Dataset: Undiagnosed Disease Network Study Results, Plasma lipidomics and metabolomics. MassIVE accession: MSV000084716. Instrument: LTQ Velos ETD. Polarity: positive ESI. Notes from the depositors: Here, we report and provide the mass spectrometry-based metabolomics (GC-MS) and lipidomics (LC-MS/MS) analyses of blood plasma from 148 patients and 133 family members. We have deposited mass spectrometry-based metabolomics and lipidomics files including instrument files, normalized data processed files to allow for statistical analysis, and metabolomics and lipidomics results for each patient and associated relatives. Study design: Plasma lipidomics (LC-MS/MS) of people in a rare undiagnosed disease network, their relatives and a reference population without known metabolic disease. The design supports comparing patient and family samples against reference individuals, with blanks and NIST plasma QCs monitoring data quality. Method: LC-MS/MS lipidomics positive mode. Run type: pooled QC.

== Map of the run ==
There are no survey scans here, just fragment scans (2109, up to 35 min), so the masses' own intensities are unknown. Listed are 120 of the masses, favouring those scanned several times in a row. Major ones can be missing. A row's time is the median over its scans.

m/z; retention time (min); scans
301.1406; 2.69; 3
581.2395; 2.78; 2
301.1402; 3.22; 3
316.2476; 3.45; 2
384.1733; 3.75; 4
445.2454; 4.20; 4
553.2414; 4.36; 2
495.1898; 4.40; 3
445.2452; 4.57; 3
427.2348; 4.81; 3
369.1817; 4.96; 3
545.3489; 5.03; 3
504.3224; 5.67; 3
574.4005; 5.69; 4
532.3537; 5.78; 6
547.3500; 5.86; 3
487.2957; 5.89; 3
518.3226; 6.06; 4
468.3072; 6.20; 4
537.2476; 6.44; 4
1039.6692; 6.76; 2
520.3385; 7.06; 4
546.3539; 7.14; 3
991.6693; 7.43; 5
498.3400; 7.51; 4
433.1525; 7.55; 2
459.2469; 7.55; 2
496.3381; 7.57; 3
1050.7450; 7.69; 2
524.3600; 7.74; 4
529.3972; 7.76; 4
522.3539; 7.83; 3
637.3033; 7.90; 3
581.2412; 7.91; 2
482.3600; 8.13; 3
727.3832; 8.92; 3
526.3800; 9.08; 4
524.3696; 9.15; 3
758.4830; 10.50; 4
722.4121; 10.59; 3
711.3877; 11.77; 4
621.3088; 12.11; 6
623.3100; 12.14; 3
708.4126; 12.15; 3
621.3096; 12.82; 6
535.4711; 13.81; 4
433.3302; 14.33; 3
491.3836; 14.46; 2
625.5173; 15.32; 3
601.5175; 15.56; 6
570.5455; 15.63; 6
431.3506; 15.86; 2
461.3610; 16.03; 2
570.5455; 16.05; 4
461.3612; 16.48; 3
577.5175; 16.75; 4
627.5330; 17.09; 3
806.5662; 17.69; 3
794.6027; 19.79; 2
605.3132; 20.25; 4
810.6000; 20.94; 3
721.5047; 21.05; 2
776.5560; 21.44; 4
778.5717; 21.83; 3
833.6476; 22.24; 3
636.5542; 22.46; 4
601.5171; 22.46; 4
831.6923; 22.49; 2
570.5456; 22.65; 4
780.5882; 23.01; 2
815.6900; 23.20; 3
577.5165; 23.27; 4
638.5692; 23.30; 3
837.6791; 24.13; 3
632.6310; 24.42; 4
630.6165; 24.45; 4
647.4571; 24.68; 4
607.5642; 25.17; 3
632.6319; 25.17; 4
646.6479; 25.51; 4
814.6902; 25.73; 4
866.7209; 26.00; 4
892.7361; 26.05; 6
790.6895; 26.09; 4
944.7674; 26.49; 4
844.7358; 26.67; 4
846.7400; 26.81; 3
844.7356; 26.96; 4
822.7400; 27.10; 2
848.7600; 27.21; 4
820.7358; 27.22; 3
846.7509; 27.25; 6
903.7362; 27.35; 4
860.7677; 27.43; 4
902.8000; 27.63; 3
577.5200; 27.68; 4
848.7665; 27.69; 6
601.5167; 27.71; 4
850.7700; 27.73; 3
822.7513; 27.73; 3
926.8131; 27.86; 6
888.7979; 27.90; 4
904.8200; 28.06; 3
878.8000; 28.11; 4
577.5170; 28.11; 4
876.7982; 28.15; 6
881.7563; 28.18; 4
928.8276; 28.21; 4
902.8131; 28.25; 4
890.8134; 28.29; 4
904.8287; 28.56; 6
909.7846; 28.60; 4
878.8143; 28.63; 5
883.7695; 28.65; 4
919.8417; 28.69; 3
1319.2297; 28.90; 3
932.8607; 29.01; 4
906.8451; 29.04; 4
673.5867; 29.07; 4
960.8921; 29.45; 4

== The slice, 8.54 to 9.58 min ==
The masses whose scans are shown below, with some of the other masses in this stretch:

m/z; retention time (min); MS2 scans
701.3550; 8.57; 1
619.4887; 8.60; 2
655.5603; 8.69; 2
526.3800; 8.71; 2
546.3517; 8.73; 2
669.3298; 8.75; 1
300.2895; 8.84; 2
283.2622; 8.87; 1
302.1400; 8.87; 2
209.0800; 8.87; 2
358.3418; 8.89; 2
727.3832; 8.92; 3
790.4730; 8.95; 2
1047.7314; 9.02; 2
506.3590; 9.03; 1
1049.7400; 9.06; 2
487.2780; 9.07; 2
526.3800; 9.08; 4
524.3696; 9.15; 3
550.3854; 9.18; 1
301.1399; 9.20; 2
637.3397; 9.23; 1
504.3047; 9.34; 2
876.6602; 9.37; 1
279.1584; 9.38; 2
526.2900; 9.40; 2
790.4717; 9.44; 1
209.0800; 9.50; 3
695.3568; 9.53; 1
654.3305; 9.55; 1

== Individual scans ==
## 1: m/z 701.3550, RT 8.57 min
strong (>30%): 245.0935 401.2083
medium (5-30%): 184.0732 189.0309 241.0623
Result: Tentative composition C35H59O10P2+. Confidence 0.75.
Fragment ions: 401.2083: C20H34O6P+; 245.0935: C11H18O4P+; 241.0623: C11H14O4P+; 189.0309: C7H10O4P+

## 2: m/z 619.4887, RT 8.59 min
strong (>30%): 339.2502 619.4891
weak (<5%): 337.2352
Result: Tentative composition C36H68NaO6+. Confidence 0.61.
Fragment ions: 619.4891: precursor; 339.2502: C18H36NaO4+; 337.2352: C18H34NaO4+

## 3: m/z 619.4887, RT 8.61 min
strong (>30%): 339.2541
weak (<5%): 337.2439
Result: Tentative composition C36H68NaO6+. A better scan would help confirm this.

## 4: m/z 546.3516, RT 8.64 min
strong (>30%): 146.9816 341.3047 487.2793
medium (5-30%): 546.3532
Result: Probably LPC 18:0, C26H54NO7P, as [M+Na]+. Confidence 0.74.
Fragment ions: 546.3532: precursor; 487.2793: C23H45NaO7P+ (C3H9N lost); 341.3047: C21H41O3+; 146.9816: C2H5NaO4P+

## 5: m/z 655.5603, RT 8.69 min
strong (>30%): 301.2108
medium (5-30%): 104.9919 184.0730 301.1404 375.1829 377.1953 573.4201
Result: Tentative composition C38H75N2O6+. A better scan would help confirm this. Confidence 0.77.
Fragment ions: 301.2108: C15H29N2O4+

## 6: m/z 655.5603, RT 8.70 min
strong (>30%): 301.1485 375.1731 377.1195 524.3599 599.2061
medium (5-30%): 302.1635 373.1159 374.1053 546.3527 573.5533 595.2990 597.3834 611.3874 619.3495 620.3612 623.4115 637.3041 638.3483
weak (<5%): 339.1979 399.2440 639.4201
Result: Tentative composition C38H75N2O6+. A better scan would help confirm this.

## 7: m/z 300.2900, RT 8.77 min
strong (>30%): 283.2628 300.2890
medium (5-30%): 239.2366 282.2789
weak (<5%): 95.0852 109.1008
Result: [M+H]+ of C18H37NO2; probably Palmitoylethanolamide, CCCCCCCCCCCCCCCC(=O)NCCO or a near isomer. Confidence 0.74.
Fragment ions: 300.2890: precursor; 283.2628: C18H35O2+ (NH3 lost); 282.2789: C18H36NO+ (H2O lost); 239.2366: C16H31O+ (C2H7NO lost); 109.1008: C8H13+; 95.0852: C7H11+

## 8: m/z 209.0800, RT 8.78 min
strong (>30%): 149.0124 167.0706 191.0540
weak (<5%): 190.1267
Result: Tentative composition C11H13O4+. Much of the strong signal is not assigned to this ion.

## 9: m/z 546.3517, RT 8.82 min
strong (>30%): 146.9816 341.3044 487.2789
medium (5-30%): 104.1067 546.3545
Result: A weak lead: LPC 18:0, C26H54NO7P, [M+Na]+. Confidence 0.52.
Fragment ions: 546.3545: precursor; 487.2789: C23H45NaO7P+ (C3H9N lost); 341.3044: C21H41O3+; 146.9816: C2H5NaO4P+; 104.1067: C5H14NO+

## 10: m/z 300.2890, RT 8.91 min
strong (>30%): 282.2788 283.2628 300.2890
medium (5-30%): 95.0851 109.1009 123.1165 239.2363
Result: [M+H]+ of C18H37NO2; probably Palmitoylethanolamide, CCCCCCCCCCCCCCCC(=O)NCCO or a near isomer. Confidence 0.75.
Fragment ions: 300.2890: precursor; 283.2628: C18H35O2+ (NH3 lost); 282.2788: C18H36NO+ (H2O lost); 239.2363: C16H31O+ (C2H7NO lost); 123.1165: C9H15+; 109.1009: C8H13+; 95.0851: C7H11+

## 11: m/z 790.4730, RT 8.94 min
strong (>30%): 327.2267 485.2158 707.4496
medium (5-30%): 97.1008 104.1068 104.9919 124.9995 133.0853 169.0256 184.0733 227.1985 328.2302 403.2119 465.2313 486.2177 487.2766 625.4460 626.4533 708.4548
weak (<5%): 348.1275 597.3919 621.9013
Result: By mass alone: 104.1068 C5H14NO+, 97.1008 C7H13+. No formula scored well. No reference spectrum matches.

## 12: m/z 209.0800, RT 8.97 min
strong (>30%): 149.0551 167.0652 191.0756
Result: C11H13O4+; most likely C11H12O4 as [M+H]+. No structure assigned. Much of the strong signal is not assigned to this ion.

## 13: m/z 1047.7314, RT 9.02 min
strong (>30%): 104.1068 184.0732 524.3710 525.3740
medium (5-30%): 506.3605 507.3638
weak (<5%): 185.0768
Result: Ion formula C52H109N2O14P2+; adduct and structure open. Confidence 0.99.
Fragment ions: 184.0732: C5H15NO4P+; 104.1068: C5H14NO+

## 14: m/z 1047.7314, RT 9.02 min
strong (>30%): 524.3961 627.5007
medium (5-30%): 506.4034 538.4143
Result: Tentative composition C52H109N2O14P2+. Another ion of the same compound would help confirm this. Much of the strong signal is not assigned to this ion.

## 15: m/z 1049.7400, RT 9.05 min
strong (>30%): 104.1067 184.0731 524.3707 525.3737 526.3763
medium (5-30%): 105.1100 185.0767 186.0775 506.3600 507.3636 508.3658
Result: Tentative composition C52H109N2O14P2+. What was isolated is the M+2 isotope of that ion.

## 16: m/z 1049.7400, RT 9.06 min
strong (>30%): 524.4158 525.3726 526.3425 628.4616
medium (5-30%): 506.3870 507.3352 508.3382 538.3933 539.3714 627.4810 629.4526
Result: Ion formula C52H109N2O14P2+; adduct and structure open. What was isolated is the M+2 isotope of that ion.

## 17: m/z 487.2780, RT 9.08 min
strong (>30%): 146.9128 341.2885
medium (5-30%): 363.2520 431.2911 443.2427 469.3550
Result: Tentative composition C23H45NaO7P+. A better scan would help confirm this.

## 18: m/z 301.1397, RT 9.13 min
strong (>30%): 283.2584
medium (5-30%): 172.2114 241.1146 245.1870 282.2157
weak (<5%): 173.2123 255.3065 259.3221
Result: Tentative composition C16H22NaO4+. A better scan would help confirm this.

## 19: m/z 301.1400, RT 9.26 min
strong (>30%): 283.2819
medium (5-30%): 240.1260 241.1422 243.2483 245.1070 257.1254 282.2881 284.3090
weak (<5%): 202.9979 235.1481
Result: Ion formula C16H22NaO4+; adduct and structure open. Another ion of the same compound would help confirm this.

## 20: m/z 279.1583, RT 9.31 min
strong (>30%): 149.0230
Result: [M+H]+ of C16H22O4; a weak lead is Dibutyl phthalate, CCCCOC(=O)c1ccccc1C(=O)OCCCC or something close to it. Confidence 0.52.
Fragment ions: 149.0230: C8H5O3+

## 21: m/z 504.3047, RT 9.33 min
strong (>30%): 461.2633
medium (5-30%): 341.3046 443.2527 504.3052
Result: Lipid LPE 18:0 (C23H48NO7P, [M+Na]+), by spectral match.
Fragment ions: 504.3052: precursor; 461.2633: C21H43NaO7P+ (C2H5N lost); 443.2527: C21H41NaO6P+ (C2H7NO lost); 341.3046: C21H41O3+

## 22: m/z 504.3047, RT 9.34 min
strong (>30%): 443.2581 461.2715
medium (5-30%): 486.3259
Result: Tentative composition C23H48NNaO7P+. Much of the strong signal is not assigned to this ion.

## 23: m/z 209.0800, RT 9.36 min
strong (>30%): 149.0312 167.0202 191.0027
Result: Tentative composition C11H13O4+. A better scan would help confirm this. Much of the strong signal is not assigned to this ion.

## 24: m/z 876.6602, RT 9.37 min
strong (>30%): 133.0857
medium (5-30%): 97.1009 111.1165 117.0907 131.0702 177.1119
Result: C44H94NO15+; most likely C44H90O15 as [M+NH4]+. No structure assigned. Confidence 0.84.
Fragment ions: 177.1119: C8H17O4+; 133.0857: C6H13O3+; 131.0702: C6H11O3+; 117.0907: C6H13O2+; 111.1165: C8H15+; 97.1009: C7H13+
Candidates for C44H90O15 [M+NH4]+, with the chance of each: CCCCCCCCCCCCCCCCOCCOCCOCCOCCOCCOCCOCCOCCOCCOCCOCCOCCOCCOCCO, p=0.48; not listed, p=0.52

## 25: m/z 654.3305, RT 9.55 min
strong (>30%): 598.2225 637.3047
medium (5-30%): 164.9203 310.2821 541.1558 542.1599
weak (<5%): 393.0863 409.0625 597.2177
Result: Tentative composition C33H54NO8P2+. The call may need more than this one scan. Confidence 0.53.
Fragment ions: 637.3047: C33H51O8P2+ (NH3 lost); 393.0863: C15H23O8P2+
Candidates for C33H50O8P2 [M+NH4]+, with the chance of each: CC(C)(C)c1ccc(OP2(=O)OCC3(CO2)COP(=O)(Oc2ccc(C(C)(C)C)cc2C(C)(C)C)OC3)c(C(C)(C)C)c1, p=0.25; not listed, p=0.75

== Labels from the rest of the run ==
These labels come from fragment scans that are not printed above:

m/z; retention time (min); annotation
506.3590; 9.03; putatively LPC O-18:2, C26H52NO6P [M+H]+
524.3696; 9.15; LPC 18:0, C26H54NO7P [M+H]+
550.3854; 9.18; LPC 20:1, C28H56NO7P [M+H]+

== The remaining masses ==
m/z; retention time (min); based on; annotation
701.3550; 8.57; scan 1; tentatively C35H59O10P2+
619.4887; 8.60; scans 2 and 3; tentatively C36H68NaO6+
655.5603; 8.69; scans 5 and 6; tentatively C38H75N2O6+
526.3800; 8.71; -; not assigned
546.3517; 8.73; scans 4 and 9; likely LPC 18:0, C26H54NO7P [M+Na]+
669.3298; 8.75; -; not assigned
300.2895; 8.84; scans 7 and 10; likely Palmitoylethanolamide or an isomer, C18H37NO2 [M+H]+
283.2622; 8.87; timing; probably [M+H-NH3]+ of the molecule that gives 300.2895 (likely Palmitoylethanolamide or an isomer)
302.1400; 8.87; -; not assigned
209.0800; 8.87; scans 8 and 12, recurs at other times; probably C11H12O4 [M+H]+ (the spectrum may be mixed) (perhaps background, or a peak's tail)
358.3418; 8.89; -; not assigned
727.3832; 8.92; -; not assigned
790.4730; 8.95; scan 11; not assigned
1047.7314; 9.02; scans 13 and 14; C52H109N2O14P2+
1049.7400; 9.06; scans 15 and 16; perhaps an isotope peak of C52H109N2O14P2+
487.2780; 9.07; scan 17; tentatively C23H45NaO7P+
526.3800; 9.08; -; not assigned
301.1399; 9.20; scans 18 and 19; tentatively C16H22NaO4+
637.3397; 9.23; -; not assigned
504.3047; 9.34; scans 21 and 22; putatively LPE 18:0, C23H48NO7P [M+Na]+
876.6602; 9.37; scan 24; probably C44H90O15 [M+NH4]+
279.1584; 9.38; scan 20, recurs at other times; tentatively Dibutyl phthalate or an isomer, C16H22O4 [M+H]+, usually a lab contaminant (perhaps background, or a peak's tail)
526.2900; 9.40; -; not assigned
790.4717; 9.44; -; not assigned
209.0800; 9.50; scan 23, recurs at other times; tentatively C11H13O4+ (the spectrum may be mixed) (perhaps background, or a peak's tail)
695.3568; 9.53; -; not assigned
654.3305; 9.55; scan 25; tentatively C33H54NO8P2+

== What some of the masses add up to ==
- At 8.84 min, 2 masses probably come from one molecule, likely Palmitoylethanolamide or an isomer (C18H37NO2): 300.2895 [M+H]+ and 283.2622 [M+H-NH3]+.